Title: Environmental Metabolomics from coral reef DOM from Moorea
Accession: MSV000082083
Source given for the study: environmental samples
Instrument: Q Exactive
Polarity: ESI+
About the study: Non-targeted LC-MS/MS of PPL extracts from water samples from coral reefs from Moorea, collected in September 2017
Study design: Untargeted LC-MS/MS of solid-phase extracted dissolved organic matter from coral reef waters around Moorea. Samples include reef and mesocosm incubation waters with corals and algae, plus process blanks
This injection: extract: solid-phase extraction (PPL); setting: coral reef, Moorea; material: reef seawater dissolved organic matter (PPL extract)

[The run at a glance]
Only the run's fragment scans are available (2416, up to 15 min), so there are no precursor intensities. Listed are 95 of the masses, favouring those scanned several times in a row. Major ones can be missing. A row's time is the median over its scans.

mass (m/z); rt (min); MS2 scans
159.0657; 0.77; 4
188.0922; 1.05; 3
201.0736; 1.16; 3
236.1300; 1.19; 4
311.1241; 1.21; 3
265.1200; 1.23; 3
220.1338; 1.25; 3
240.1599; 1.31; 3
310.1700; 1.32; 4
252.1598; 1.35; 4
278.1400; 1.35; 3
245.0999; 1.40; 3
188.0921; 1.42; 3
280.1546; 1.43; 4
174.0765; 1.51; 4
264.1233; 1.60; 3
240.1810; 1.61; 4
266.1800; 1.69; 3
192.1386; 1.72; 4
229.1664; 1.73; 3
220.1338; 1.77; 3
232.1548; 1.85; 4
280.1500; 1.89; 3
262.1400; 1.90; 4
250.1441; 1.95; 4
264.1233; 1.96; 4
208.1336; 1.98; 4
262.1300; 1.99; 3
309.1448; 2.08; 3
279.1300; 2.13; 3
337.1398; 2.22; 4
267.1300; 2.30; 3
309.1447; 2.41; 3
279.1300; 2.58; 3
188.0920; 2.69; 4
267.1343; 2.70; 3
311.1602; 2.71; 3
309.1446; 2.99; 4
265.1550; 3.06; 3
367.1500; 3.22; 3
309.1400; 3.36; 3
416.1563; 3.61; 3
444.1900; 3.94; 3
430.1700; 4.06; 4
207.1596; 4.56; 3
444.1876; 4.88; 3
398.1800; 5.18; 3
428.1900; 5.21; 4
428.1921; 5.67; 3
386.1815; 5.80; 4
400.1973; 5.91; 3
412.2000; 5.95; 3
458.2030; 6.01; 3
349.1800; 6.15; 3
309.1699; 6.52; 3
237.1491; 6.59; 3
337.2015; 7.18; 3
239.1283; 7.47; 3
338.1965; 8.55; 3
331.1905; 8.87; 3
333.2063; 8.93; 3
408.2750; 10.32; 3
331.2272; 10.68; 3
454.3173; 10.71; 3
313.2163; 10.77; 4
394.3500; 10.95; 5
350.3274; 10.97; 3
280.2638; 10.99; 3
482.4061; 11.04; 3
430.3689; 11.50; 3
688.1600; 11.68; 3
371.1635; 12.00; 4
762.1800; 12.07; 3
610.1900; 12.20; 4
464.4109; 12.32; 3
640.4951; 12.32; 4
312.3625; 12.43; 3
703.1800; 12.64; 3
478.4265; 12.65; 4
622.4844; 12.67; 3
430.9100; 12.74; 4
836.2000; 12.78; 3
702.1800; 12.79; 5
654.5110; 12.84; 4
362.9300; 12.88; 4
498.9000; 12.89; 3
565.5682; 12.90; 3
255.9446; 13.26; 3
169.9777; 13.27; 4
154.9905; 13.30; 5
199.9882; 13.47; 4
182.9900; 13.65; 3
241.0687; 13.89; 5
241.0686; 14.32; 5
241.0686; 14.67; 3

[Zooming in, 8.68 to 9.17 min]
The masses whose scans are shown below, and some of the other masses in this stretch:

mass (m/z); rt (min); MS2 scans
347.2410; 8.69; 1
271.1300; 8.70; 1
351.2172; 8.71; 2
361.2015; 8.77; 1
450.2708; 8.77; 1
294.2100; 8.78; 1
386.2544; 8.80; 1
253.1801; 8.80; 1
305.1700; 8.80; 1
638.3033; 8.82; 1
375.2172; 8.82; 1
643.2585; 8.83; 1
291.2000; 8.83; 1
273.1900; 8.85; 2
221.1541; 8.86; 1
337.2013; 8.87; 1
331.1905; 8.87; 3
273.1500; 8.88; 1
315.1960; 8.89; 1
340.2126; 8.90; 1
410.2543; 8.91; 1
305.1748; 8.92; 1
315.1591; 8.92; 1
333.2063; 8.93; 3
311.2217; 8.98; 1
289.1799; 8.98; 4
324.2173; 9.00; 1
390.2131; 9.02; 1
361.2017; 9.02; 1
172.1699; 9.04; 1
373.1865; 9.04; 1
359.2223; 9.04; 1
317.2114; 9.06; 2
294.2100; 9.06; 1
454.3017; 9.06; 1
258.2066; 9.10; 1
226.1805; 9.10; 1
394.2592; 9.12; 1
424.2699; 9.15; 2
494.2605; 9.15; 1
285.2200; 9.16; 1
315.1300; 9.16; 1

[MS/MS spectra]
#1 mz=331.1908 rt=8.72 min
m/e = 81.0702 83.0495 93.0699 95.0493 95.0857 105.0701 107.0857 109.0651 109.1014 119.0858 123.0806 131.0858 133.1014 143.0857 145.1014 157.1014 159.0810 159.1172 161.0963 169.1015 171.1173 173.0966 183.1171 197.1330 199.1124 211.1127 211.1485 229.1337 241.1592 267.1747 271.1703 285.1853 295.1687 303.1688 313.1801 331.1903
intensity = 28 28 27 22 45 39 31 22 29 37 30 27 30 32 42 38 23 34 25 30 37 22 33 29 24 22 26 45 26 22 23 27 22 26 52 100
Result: Ion formula C20H27O4+; adduct and structure open.
Peak assignments: 81.0702: C6H9+; 83.0495: C5H7O+; 93.0699: C7H9+; 95.0493: C6H7O+; 95.0857: C7H11+; 105.0701: C8H9+; 107.0857: C8H11+; 109.0651: C7H9O+; 109.1014: C8H13+; 119.0858: C9H11+; 123.0806: C8H11O+; 131.0858: C10H11+; 133.1014: C10H13+; 143.0857: C11H11+; 145.1014: C11H13+; 157.1014: C12H13+; 159.0810: C11H11O+; 159.1172: C12H15+; 161.0963: C11H13O+; 169.1015: C13H13+; 171.1173: C13H15+; 173.0966: C12H13O+; 183.1171: C14H15+; 197.1330: C15H17+; 199.1124: C14H15O+; 211.1127: C15H15O+; 211.1485: C16H19+; 241.1592: C17H21O+ (loss of C3H6O3); 267.1747: C19H23O+ (loss of CH2O2 + H2O); 271.1703: C18H23O2+ (loss of C2H4O2); 285.1853: C19H25O2+ (loss of CH2O2); 295.1687: C20H23O2+ (loss of 2 H2O); 313.1801: C20H25O3+ (loss of H2O); 331.1903: C20H27O4+ precursor

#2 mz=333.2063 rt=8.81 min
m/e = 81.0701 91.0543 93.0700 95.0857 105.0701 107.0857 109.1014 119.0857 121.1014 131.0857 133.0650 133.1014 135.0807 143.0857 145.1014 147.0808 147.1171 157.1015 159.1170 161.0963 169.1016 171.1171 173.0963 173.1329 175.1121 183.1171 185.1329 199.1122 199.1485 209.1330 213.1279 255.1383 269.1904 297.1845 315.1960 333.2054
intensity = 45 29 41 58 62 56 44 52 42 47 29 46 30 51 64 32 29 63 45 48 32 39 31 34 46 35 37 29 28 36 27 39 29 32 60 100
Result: Level 3: related to the [M+H]+ ion of Hydrocortisone, CC12CCC(=O)C=C1CCC1C2C(O)CC2(C)C1CCC2(O)C(=O)CO, with -CH2O (-30.0106 Da). Formula C20H28O4, [M+H]+. Treat the relationship as a lead only.
Peak assignments: 81.0701: C6H9+; 91.0543: C7H7+; 93.0700: C7H9+; 95.0857: C7H11+; 105.0701: C8H9+; 107.0857: C8H11+; 119.0857: C9H11+; 131.0857: C10H11+; 133.1014: C10H13+; 135.0807: C9H11O+; 143.0857: C11H11+; 145.1014: C11H13+; 147.0808: C10H11O+; 147.1171: C11H15+; 157.1015: C12H13+; 159.1170: C12H15+; 161.0963: C11H13O+; 169.1016: C13H13+; 171.1171: C13H15+; 173.0963: C12H13O+; 173.1329: C13H17+; 175.1121: C12H15O+; 183.1171: C14H15+; 185.1329: C14H17+; 213.1279: C15H17O+; 269.1904: C19H25O+ (loss of CH2O2 + H2O); 297.1845: C20H25O2+ (loss of 2 H2O); 333.2054: C20H29O4+ precursor

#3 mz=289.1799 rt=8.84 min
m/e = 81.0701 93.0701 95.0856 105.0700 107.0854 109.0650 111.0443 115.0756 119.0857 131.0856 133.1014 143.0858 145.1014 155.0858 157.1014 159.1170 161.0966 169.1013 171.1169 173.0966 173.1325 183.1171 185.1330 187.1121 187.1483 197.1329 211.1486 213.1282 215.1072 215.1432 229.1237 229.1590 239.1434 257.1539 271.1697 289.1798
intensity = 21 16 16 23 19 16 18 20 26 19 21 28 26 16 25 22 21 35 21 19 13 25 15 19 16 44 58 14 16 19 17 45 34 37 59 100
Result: Ion formula C18H25O3+; adduct and structure open.
Peak assignments: 81.0701: C6H9+; 93.0701: C7H9+; 95.0856: C7H11+; 105.0700: C8H9+; 107.0854: C8H11+; 109.0650: C7H9O+; 111.0443: C6H7O2+; 115.0756: C6H11O2+; 119.0857: C9H11+; 131.0856: C10H11+; 133.1014: C10H13+; 143.0858: C11H11+; 145.1014: C11H13+; 155.0858: C12H11+; 157.1014: C12H13+; 159.1170: C12H15+; 161.0966: C11H13O+; 169.1013: C13H13+; 171.1169: C13H15+; 173.0966: C12H13O+; 173.1325: C13H17+; 183.1171: C14H15+; 185.1330: C14H17+; 187.1121: C13H15O+; 187.1483: C14H19+; 197.1329: C15H17+ (loss of C3H8O3); 211.1486: C16H19+ (loss of C2H6O3); 213.1282: C15H17O+ (loss of C3H8O2); 215.1072: C14H15O2+ (loss of C4H10O); 215.1432: C15H19O+ (loss of C3H6O2); 229.1237: C15H17O2+ (loss of C3H8O); 229.1590: C16H21O+ (loss of C2H4O2); 239.1434: C17H19O+; 257.1539: C17H21O2+ (loss of CH4O); 271.1697: C18H23O2+ (loss of H2O); 289.1798: C18H25O3+ precursor

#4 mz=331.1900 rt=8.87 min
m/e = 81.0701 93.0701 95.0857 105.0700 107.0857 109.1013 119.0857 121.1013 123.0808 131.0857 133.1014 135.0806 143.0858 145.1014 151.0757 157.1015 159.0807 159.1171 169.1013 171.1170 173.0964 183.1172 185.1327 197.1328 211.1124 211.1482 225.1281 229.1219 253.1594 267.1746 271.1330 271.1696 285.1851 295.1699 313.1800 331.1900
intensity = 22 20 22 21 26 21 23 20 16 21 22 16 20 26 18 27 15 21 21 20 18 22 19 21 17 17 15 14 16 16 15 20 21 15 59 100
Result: Ion formula C20H27O4+; adduct and structure open.
Peak assignments: 81.0701: C6H9+; 93.0701: C7H9+; 95.0857: C7H11+; 105.0700: C8H9+; 107.0857: C8H11+; 109.1013: C8H13+; 119.0857: C9H11+; 121.1013: C9H13+; 123.0808: C8H11O+; 131.0857: C10H11+; 133.1014: C10H13+; 135.0806: C9H11O+; 143.0858: C11H11+; 145.1014: C11H13+; 151.0757: C9H11O2+; 157.1015: C12H13+; 159.0807: C11H11O+; 159.1171: C12H15+; 169.1013: C13H13+; 171.1170: C13H15+; 173.0964: C12H13O+; 183.1172: C14H15+; 185.1327: C14H17+; 197.1328: C15H17+; 211.1124: C15H15O+; 211.1482: C16H19+; 225.1281: C16H17O+; 229.1219: C15H17O2+; 253.1594: C18H21O+ (loss of C2H6O3); 267.1746: C19H23O+ (loss of CH2O2 + H2O); 271.1330: C17H19O3+ (loss of C3H8O); 271.1696: C18H23O2+ (loss of C2H4O2); 285.1851: C19H25O2+ (loss of CH2O2); 295.1699: C20H23O2+ (loss of 2 H2O); 313.1800: C20H25O3+ (loss of H2O); 331.1900: C20H27O4+ precursor

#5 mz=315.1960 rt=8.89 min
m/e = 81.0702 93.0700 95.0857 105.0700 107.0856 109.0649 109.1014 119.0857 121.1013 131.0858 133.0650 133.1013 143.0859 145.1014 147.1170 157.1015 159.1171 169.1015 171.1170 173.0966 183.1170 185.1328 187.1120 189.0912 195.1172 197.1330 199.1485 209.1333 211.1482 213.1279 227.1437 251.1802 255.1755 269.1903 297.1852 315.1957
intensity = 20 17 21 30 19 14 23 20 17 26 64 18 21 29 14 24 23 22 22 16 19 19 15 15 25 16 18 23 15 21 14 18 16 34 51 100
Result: Comes out with scan 2, and together they fit one molecule, C20H28O4, as [M+H]+ there and [M+H-H2O]+ here. The ion is then C20H27O3+.
Peak assignments: 81.0702: C6H9+; 93.0700: C7H9+; 95.0857: C7H11+; 105.0700: C8H9+; 107.0856: C8H11+; 109.0649: C7H9O+; 109.1014: C8H13+; 119.0857: C9H11+; 121.1013: C9H13+; 131.0858: C10H11+; 133.0650: C9H9O+; 133.1013: C10H13+; 143.0859: C11H11+; 145.1014: C11H13+; 147.1170: C11H15+; 157.1015: C12H13+; 159.1171: C12H15+; 169.1015: C13H13+; 171.1170: C13H15+; 173.0966: C12H13O+; 183.1170: C14H15+; 185.1328: C14H17+; 187.1120: C13H15O+; 189.0912: C12H13O2+; 195.1172: C15H15+; 197.1330: C15H17+; 199.1485: C15H19+; 209.1333: C16H17+; 211.1482: C16H19+; 227.1437: C16H19O+ (loss of C4H8O2); 297.1852: C20H25O2+ (loss of H2O); 315.1957: C20H27O3+ precursor

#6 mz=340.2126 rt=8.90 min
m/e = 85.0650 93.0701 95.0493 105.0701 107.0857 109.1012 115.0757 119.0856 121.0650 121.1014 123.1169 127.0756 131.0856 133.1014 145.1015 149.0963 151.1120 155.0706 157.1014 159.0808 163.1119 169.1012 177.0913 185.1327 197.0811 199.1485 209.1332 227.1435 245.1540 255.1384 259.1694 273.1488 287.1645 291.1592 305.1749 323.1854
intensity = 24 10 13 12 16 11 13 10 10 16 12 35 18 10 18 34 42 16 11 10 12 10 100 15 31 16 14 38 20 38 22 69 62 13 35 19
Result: Ion formula C18H30NO5+; adduct and structure open.
Peak assignments: 85.0650: C5H9O+; 93.0701: C7H9+; 95.0493: C6H7O+; 105.0701: C8H9+; 107.0857: C8H11+; 109.1012: C8H13+; 115.0757: C6H11O2+; 119.0856: C9H11+; 121.0650: C8H9O+; 121.1014: C9H13+; 123.1169: C9H15+; 127.0756: C7H11O2+; 131.0856: C10H11+; 133.1014: C10H13+; 145.1015: C11H13+; 149.0963: C10H13O+; 151.1120: C10H15O+; 155.0706: C8H11O3+; 157.1014: C12H13+; 159.0808: C11H11O+; 163.1119: C11H15O+; 169.1012: C13H13+; 177.0913: C11H13O2+; 185.1327: C14H17+; 197.0811: C10H13O4+; 199.1485: C15H19+; 209.1332: C16H17+; 227.1435: C16H19O+; 245.1540: C16H21O2+; 255.1384: C17H19O2+; 259.1694: C17H23O2+; 273.1488: C17H21O3+; 287.1645: C18H23O3+ (loss of 2 H2O + NH3); 291.1592: C17H23O4+; 305.1749: C18H25O4+ (loss of H2O + NH3); 323.1854: C18H27O5+ (loss of NH3)

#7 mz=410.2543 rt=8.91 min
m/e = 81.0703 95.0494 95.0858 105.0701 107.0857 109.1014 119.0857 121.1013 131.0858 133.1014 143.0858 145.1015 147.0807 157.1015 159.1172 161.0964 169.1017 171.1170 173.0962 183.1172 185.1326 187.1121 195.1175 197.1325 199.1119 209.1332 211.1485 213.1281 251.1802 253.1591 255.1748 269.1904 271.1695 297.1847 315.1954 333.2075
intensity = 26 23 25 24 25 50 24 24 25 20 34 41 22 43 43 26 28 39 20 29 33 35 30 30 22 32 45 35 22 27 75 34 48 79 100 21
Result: C22H36NO6+; most likely C22H32O6 as [M+NH4]+. No structure assigned.
Peak assignments: 81.0703: C6H9+; 95.0494: C6H7O+; 95.0858: C7H11+; 105.0701: C8H9+; 107.0857: C8H11+; 109.1014: C8H13+; 119.0857: C9H11+; 121.1013: C9H13+; 131.0858: C10H11+; 133.1014: C10H13+; 143.0858: C11H11+; 145.1015: C11H13+; 147.0807: C10H11O+; 157.1015: C12H13+; 159.1172: C12H15+; 161.0964: C11H13O+; 169.1017: C13H13+; 171.1170: C13H15+; 173.0962: C12H13O+; 183.1172: C14H15+; 185.1326: C14H17+; 187.1121: C13H15O+; 195.1175: C15H15+; 197.1325: C15H17+; 199.1119: C14H15O+; 209.1332: C16H17+; 211.1485: C16H19+; 213.1281: C15H17O+; 251.1802: C19H23+; 269.1904: C19H25O+; 297.1847: C20H25O2+; 315.1954: C20H27O3+; 333.2075: C20H29O4+ (loss of C2H7NO2)

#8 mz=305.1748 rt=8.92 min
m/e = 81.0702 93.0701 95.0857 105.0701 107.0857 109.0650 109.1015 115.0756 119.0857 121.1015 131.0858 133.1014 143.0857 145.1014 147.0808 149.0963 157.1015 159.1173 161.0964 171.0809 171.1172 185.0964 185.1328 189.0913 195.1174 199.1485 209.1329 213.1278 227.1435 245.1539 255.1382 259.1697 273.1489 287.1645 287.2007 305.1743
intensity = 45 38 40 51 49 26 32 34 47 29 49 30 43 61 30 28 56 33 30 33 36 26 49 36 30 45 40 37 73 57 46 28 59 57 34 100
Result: Ion formula C18H25O4+; adduct and structure open.
Peak assignments: 81.0702: C6H9+; 93.0701: C7H9+; 95.0857: C7H11+; 105.0701: C8H9+; 107.0857: C8H11+; 109.0650: C7H9O+; 109.1015: C8H13+; 115.0756: C6H11O2+; 119.0857: C9H11+; 121.1015: C9H13+; 131.0858: C10H11+; 133.1014: C10H13+; 143.0857: C11H11+; 145.1014: C11H13+; 147.0808: C10H11O+; 149.0963: C10H13O+; 157.1015: C12H13+; 159.1173: C12H15+; 161.0964: C11H13O+; 171.0809: C12H11O+; 171.1172: C13H15+; 185.0964: C13H13O+; 185.1328: C14H17+; 189.0913: C12H13O2+; 195.1174: C15H15+; 199.1485: C15H19+; 209.1329: C16H17+; 213.1278: C15H17O+ (loss of C3H8O3); 227.1435: C16H19O+ (loss of C2H6O3); 245.1539: C16H21O2+ (loss of C2H4O2); 255.1382: C17H19O2+; 259.1697: C17H23O2+ (loss of CH2O2); 273.1489: C17H21O3+ (loss of CH4O); 287.1645: C18H23O3+ (loss of H2O); 305.1743: C18H25O4+ precursor

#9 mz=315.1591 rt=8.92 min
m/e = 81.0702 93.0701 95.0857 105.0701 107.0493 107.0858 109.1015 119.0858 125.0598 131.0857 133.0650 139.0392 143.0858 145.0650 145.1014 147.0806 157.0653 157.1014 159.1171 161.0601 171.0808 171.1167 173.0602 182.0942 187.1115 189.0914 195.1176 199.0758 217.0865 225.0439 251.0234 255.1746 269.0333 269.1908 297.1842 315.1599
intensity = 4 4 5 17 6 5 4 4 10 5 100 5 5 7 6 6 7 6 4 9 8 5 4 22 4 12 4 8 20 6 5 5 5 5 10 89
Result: C19H23O4+; most likely C19H22O4 as [M+H]+. No structure assigned.
Peak assignments: 81.0702: C6H9+; 93.0701: C7H9+; 95.0857: C7H11+; 105.0701: C8H9+; 107.0493: C7H7O+; 107.0858: C8H11+; 109.1015: C8H13+; 119.0858: C9H11+; 125.0598: C7H9O2+; 131.0857: C10H11+; 133.0650: C9H9O+; 139.0392: C7H7O3+; 143.0858: C11H11+; 145.0650: C10H9O+; 145.1014: C11H13+; 147.0806: C10H11O+; 157.0653: C11H9O+; 157.1014: C12H13+; 159.1171: C12H15+; 161.0601: C10H9O2+; 171.0808: C12H11O+; 171.1167: C13H15+; 173.0602: C11H9O2+; 182.0942: C10H14O3+•; 187.1115: C13H15O+; 189.0914: C12H13O2+; 195.1176: C15H15+; 199.0758: C13H11O2+; 217.0865: C13H13O3+ (loss of C6H10O); 315.1599: C19H23O4+ precursor

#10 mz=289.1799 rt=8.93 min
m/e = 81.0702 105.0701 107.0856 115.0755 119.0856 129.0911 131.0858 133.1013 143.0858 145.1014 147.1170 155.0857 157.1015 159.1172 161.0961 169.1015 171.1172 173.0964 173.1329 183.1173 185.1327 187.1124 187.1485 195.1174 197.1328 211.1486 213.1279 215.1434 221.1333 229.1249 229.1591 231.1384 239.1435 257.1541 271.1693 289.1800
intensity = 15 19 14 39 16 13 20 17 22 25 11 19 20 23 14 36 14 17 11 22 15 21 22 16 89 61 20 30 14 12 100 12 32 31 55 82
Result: Ion formula C18H25O3+; adduct and structure open.
Peak assignments: 81.0702: C6H9+; 105.0701: C8H9+; 107.0856: C8H11+; 115.0755: C6H11O2+; 119.0856: C9H11+; 129.0911: C7H13O2+; 131.0858: C10H11+; 133.1013: C10H13+; 143.0858: C11H11+; 145.1014: C11H13+; 147.1170: C11H15+; 155.0857: C12H11+; 157.1015: C12H13+; 159.1172: C12H15+; 161.0961: C11H13O+; 169.1015: C13H13+; 171.1172: C13H15+; 173.0964: C12H13O+; 173.1329: C13H17+; 183.1173: C14H15+; 185.1327: C14H17+; 187.1124: C13H15O+; 187.1485: C14H19+; 195.1174: C15H15+; 197.1328: C15H17+ (loss of C3H8O3); 211.1486: C16H19+ (loss of C2H6O3); 213.1279: C15H17O+ (loss of C3H8O2); 215.1434: C15H19O+ (loss of C3H6O2); 221.1333: C17H17+; 229.1591: C16H21O+ (loss of C2H4O2); 231.1384: C15H19O2+ (loss of C3H6O); 239.1435: C17H19O+; 257.1541: C17H21O2+ (loss of CH4O); 271.1693: C18H23O2+ (loss of H2O); 289.1800: C18H25O3+ precursor

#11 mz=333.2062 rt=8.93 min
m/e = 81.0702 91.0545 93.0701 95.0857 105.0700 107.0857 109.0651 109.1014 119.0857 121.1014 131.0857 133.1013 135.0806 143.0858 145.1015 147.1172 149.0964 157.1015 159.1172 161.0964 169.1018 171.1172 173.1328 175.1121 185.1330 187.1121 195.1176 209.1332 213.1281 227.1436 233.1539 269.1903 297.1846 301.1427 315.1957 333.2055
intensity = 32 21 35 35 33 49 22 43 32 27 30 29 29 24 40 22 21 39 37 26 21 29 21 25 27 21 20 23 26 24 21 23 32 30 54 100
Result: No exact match. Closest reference: 7-hydroxy-10-(hydroxymethyl)-4,8,11,15-tetramethylbicyclo[11.2.0]pentadeca-4,8,14-trien-6-one, CC1=CC(=O)C(O)C(C)=CC(CO)C(C)CC2C=C(C)C2CC1 ([M+H-H2O]+ 301.2162), shifted by +31.9898 (+O2). That gives C20H29O4+. The formula is firmer than the structure.
Peak assignments: 81.0702: C6H9+; 93.0701: C7H9+; 95.0857: C7H11+; 105.0700: C8H9+; 107.0857: C8H11+; 109.1014: C8H13+; 119.0857: C9H11+; 121.1014: C9H13+; 131.0857: C10H11+; 133.1013: C10H13+; 135.0806: C9H11O+; 143.0858: C11H11+; 145.1015: C11H13+; 147.1172: C11H15+; 157.1015: C12H13+; 159.1172: C12H15+; 161.0964: C11H13O+; 171.1172: C13H15+; 173.1328: C13H17+; 175.1121: C12H15O+; 185.1330: C14H17+; 187.1121: C13H15O+; 213.1281: C15H17O+; 227.1436: C16H19O+; 233.1539: C15H21O2+; 297.1846: C20H25O2+ (loss of 2 H2O); 315.1957: C20H27O3+ (loss of H2O); 333.2055: C20H29O4+ precursor

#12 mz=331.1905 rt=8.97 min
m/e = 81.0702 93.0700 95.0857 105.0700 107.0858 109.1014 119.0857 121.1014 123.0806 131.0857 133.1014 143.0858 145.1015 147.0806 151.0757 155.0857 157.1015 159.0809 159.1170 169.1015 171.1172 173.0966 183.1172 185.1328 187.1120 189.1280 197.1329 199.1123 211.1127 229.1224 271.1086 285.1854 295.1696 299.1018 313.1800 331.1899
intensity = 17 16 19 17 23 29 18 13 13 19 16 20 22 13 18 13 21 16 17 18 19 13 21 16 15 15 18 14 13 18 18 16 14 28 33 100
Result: Ion formula C20H27O4+; adduct and structure open.
Peak assignments: 81.0702: C6H9+; 93.0700: C7H9+; 95.0857: C7H11+; 105.0700: C8H9+; 107.0858: C8H11+; 109.1014: C8H13+; 119.0857: C9H11+; 121.1014: C9H13+; 123.0806: C8H11O+; 131.0857: C10H11+; 133.1014: C10H13+; 143.0858: C11H11+; 145.1015: C11H13+; 147.0806: C10H11O+; 151.0757: C9H11O2+; 155.0857: C12H11+; 157.1015: C12H13+; 159.0809: C11H11O+; 159.1170: C12H15+; 169.1015: C13H13+; 171.1172: C13H15+; 173.0966: C12H13O+; 183.1172: C14H15+; 185.1328: C14H17+; 187.1120: C13H15O+; 189.1280: C13H17O+; 197.1329: C15H17+; 199.1123: C14H15O+; 211.1127: C15H15O+; 229.1224: C15H17O2+; 285.1854: C19H25O2+ (loss of CH2O2); 295.1696: C20H23O2+ (loss of 2 H2O); 313.1800: C20H25O3+ (loss of H2O); 331.1899: C20H27O4+ precursor

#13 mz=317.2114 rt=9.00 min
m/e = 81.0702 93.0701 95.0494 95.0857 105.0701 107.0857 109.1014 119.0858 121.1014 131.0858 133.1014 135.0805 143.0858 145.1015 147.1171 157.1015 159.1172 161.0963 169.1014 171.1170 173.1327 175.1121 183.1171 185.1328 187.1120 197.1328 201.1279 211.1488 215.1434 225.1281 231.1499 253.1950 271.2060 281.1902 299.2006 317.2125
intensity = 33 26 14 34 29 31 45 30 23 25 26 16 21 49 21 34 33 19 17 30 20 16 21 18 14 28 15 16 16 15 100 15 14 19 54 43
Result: Ion formula C20H29O3+; adduct and structure open.
Peak assignments: 81.0702: C6H9+; 93.0701: C7H9+; 95.0494: C6H7O+; 95.0857: C7H11+; 105.0701: C8H9+; 107.0857: C8H11+; 109.1014: C8H13+; 119.0858: C9H11+; 121.1014: C9H13+; 131.0858: C10H11+; 133.1014: C10H13+; 135.0805: C9H11O+; 143.0858: C11H11+; 145.1015: C11H13+; 147.1171: C11H15+; 157.1015: C12H13+; 159.1172: C12H15+; 161.0963: C11H13O+; 169.1014: C13H13+; 171.1170: C13H15+; 173.1327: C13H17+; 175.1121: C12H15O+; 183.1171: C14H15+; 185.1328: C14H17+; 187.1120: C13H15O+; 197.1328: C15H17+; 201.1279: C14H17O+; 211.1488: C16H19+; 215.1434: C15H19O+; 253.1950: C19H25+ (loss of CH2O2 + H2O); 271.2060: C19H27O+ (loss of CH2O2); 281.1902: C20H25O+ (loss of 2 H2O); 299.2006: C20H27O2+ (loss of H2O); 317.2125: C20H29O3+ precursor

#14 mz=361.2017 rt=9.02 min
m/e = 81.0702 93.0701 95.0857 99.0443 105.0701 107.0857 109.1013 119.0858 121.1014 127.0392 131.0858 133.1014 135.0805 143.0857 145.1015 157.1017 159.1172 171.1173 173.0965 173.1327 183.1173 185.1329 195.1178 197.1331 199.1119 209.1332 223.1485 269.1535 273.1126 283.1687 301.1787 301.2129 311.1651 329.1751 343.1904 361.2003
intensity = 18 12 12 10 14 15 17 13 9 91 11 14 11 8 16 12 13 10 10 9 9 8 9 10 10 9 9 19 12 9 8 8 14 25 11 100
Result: Ion formula C21H29O5+; adduct and structure open.
Peak assignments: 81.0702: C6H9+; 93.0701: C7H9+; 95.0857: C7H11+; 99.0443: C5H7O2+; 105.0701: C8H9+; 107.0857: C8H11+; 109.1013: C8H13+; 119.0858: C9H11+; 121.1014: C9H13+; 127.0392: C6H7O3+; 131.0858: C10H11+; 133.1014: C10H13+; 135.0805: C9H11O+; 143.0857: C11H11+; 145.1015: C11H13+; 157.1017: C12H13+; 159.1172: C12H15+; 171.1173: C13H15+; 173.0965: C12H13O+; 173.1327: C13H17+; 183.1173: C14H15+; 185.1329: C14H17+; 195.1178: C15H15+; 197.1331: C15H17+; 199.1119: C14H15O+; 209.1332: C16H17+; 223.1485: C17H19+; 269.1535: C18H21O2+ (loss of C3H8O3); 273.1126: C16H17O4+ (loss of C5H12O); 283.1687: C19H23O2+ (loss of C2H6O3); 311.1651: C20H23O3+; 329.1751: C20H25O4+ (loss of CH4O); 343.1904: C21H27O4+ (loss of H2O); 361.2003: C21H29O5+ precursor

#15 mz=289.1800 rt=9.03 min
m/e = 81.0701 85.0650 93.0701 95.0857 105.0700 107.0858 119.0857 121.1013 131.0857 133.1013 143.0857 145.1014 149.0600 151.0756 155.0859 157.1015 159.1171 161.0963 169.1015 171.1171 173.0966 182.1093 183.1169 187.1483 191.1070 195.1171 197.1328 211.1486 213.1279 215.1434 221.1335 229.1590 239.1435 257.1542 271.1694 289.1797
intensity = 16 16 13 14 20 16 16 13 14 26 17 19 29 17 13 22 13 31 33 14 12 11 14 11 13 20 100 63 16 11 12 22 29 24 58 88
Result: Ion formula C18H25O3+; adduct and structure open.
Peak assignments: 81.0701: C6H9+; 85.0650: C5H9O+; 93.0701: C7H9+; 95.0857: C7H11+; 105.0700: C8H9+; 107.0858: C8H11+; 119.0857: C9H11+; 121.1013: C9H13+; 131.0857: C10H11+; 133.1013: C10H13+; 143.0857: C11H11+; 145.1014: C11H13+; 149.0600: C9H9O2+; 151.0756: C9H11O2+; 155.0859: C12H11+; 157.1015: C12H13+; 159.1171: C12H15+; 161.0963: C11H13O+; 169.1015: C13H13+; 171.1171: C13H15+; 173.0966: C12H13O+; 182.1093: C14H14+•; 183.1169: C14H15+; 187.1483: C14H19+; 191.1070: C12H15O2+ (loss of C6H10O); 195.1171: C15H15+; 197.1328: C15H17+ (loss of C3H8O3); 211.1486: C16H19+ (loss of C2H6O3); 213.1279: C15H17O+ (loss of C3H8O2); 215.1434: C15H19O+ (loss of C3H6O2); 221.1335: C17H17+; 229.1590: C16H21O+ (loss of C2H4O2); 239.1435: C17H19O+; 257.1542: C17H21O2+ (loss of CH4O); 271.1694: C18H23O2+ (loss of H2O); 289.1797: C18H25O3+ precursor

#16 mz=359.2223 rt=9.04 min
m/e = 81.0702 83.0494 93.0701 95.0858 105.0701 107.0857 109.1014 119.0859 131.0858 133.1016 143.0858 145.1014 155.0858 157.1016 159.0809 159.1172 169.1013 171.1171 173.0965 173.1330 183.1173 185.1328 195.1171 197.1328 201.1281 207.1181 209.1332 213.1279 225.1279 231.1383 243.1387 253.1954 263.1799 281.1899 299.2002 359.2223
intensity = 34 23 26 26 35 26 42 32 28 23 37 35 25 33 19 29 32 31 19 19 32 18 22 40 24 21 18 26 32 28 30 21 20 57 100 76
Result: Ion formula C22H31O4+; adduct and structure open.
Peak assignments: 81.0702: C6H9+; 83.0494: C5H7O+; 93.0701: C7H9+; 95.0858: C7H11+; 105.0701: C8H9+; 107.0857: C8H11+; 109.1014: C8H13+; 119.0859: C9H11+; 131.0858: C10H11+; 133.1016: C10H13+; 143.0858: C11H11+; 145.1014: C11H13+; 155.0858: C12H11+; 157.1016: C12H13+; 159.0809: C11H11O+; 159.1172: C12H15+; 169.1013: C13H13+; 171.1171: C13H15+; 173.0965: C12H13O+; 173.1330: C13H17+; 183.1173: C14H15+; 185.1328: C14H17+; 195.1171: C15H15+; 197.1328: C15H17+; 201.1281: C14H17O+; 209.1332: C16H17+; 213.1279: C15H17O+; 225.1279: C16H17O+; 231.1383: C15H19O2+; 243.1387: C16H19O2+; 253.1954: C19H25+; 263.1799: C20H23+; 281.1899: C20H25O+ (loss of C2H6O3); 299.2002: C20H27O2+ (loss of C2H4O2); 359.2223: C22H31O4+ precursor

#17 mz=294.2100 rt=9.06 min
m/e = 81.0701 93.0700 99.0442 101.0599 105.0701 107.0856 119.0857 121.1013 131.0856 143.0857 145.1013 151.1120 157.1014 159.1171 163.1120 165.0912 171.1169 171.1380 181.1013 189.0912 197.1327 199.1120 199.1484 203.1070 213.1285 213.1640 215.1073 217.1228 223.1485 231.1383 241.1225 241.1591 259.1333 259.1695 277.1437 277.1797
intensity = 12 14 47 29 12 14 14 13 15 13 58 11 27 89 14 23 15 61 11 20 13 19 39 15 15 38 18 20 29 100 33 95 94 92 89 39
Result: Low-mass fragments fit 93.0700 C7H9+, 81.0701 C6H9+. No formula scored well. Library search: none.

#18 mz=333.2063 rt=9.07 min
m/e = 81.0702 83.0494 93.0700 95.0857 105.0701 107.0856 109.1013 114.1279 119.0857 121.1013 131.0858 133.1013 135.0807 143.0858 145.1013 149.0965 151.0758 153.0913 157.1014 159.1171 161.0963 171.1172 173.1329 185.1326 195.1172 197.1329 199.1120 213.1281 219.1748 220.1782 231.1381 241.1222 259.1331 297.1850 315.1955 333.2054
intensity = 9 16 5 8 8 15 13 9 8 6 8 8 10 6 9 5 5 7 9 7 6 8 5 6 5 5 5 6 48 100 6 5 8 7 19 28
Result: Ion formula C20H29O4+; adduct and structure open.
Peak assignments: 81.0702: C6H9+; 83.0494: C5H7O+; 93.0700: C7H9+; 95.0857: C7H11+; 105.0701: C8H9+; 107.0856: C8H11+; 109.1013: C8H13+; 119.0857: C9H11+; 121.1013: C9H13+; 131.0858: C10H11+; 133.1013: C10H13+; 135.0807: C9H11O+; 143.0858: C11H11+; 145.1013: C11H13+; 149.0965: C10H13O+; 151.0758: C9H11O2+; 153.0913: C9H13O2+; 157.1014: C12H13+; 159.1171: C12H15+; 161.0963: C11H13O+; 171.1172: C13H15+; 173.1329: C13H17+; 185.1326: C14H17+; 197.1329: C15H17+; 199.1120: C14H15O+; 213.1281: C15H17O+; 219.1748: C15H23O+; 231.1381: C15H19O2+; 259.1331: C16H19O3+ (loss of C4H10O); 297.1850: C20H25O2+ (loss of 2 H2O); 315.1955: C20H27O3+ (loss of H2O); 333.2054: C20H29O4+ precursor

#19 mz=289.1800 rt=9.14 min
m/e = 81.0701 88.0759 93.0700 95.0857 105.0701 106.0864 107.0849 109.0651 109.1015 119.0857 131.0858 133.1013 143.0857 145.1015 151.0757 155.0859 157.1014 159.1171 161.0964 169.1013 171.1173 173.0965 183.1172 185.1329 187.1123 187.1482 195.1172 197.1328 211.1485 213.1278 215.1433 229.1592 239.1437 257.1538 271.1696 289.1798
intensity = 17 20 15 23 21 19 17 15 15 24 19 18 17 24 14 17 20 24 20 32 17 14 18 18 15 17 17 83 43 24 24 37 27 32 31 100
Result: Ion formula C18H25O3+; adduct and structure open.
Peak assignments: 81.0701: C6H9+; 93.0700: C7H9+; 95.0857: C7H11+; 105.0701: C8H9+; 107.0849: C8H11+; 109.0651: C7H9O+; 109.1015: C8H13+; 119.0857: C9H11+; 131.0858: C10H11+; 133.1013: C10H13+; 143.0857: C11H11+; 145.1015: C11H13+; 151.0757: C9H11O2+; 155.0859: C12H11+; 157.1014: C12H13+; 159.1171: C12H15+; 161.0964: C11H13O+; 169.1013: C13H13+; 171.1173: C13H15+; 173.0965: C12H13O+; 183.1172: C14H15+; 185.1329: C14H17+; 187.1123: C13H15O+; 187.1482: C14H19+; 195.1172: C15H15+; 197.1328: C15H17+ (loss of C3H8O3); 211.1485: C16H19+ (loss of C2H6O3); 213.1278: C15H17O+ (loss of C3H8O2); 215.1433: C15H19O+ (loss of C3H6O2); 229.1592: C16H21O+ (loss of C2H4O2); 239.1437: C17H19O+; 257.1538: C17H21O2+ (loss of CH4O); 271.1696: C18H23O2+ (loss of H2O); 289.1798: C18H25O3+ precursor

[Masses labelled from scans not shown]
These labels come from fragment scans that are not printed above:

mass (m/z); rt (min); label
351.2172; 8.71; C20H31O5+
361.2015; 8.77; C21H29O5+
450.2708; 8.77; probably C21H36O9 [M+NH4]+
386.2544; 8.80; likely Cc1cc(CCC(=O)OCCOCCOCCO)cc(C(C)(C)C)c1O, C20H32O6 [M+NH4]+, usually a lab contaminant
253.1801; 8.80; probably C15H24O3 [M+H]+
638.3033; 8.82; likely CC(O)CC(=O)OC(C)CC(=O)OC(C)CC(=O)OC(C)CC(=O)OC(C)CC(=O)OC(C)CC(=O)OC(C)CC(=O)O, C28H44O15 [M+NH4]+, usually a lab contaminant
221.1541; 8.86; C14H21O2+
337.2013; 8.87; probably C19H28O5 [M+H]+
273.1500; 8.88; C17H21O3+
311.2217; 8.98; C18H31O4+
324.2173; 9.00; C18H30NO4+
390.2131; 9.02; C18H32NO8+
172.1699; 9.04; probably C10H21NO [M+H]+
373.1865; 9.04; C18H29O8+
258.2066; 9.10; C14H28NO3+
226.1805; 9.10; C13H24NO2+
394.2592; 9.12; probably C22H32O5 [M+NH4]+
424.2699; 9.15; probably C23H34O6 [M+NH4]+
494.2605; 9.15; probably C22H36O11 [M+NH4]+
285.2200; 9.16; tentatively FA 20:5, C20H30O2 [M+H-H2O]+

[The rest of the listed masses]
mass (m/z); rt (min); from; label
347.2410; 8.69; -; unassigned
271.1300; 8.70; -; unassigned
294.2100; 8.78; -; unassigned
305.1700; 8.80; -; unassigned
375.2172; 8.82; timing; probably [M+H-H2O]+ of the molecule that gives 410.2543 (C22H32O6)
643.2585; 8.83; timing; probably [M+Na]+ of the molecule that gives 638.3033 (C28H44O15), usually a lab contaminant
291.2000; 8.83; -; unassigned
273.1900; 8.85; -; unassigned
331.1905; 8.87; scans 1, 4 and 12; C20H27O4+
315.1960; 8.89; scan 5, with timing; probably [M+H-H2O]+ of the molecule that gives 333.2063 (C20H28O4)
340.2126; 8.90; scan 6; C18H30NO5+
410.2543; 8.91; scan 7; probably C22H32O6 [M+NH4]+
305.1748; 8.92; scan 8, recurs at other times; C18H25O4+ (perhaps background, or a peak's tail)
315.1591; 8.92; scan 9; probably C19H22O4 [M+H]+
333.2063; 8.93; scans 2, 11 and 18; probably C20H28O4 [M+H]+
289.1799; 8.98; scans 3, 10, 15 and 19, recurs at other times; C18H25O3+ (perhaps background, or a peak's tail)
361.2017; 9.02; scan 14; C21H29O5+
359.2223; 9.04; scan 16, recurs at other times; C22H31O4+ (perhaps background, or a peak's tail)
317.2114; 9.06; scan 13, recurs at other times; C20H29O3+ (perhaps background, or a peak's tail)
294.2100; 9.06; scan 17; unassigned
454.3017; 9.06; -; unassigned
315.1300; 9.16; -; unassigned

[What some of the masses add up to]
- At 8.82 min, 2 masses probably come from one molecule, likely CC(O)CC(=O)OC(C)CC(=O)OC(C)CC(=O)OC(C)CC(=O)OC(C)CC(=O)OC(C)CC(=O)OC(C)CC(=O)O (C28H44O15), usually a lab contaminant: 638.3033 [M+NH4]+ and 643.2585 [M+Na]+.
- At 8.91 min, 2 masses probably come from one molecule, C22H32O6: 410.2543 [M+NH4]+ and 375.2172 [M+H-H2O]+.
- At 8.93 min, 2 masses probably come from one molecule, C20H28O4: 333.2063 [M+H]+ and 315.1960 [M+H-H2O]+.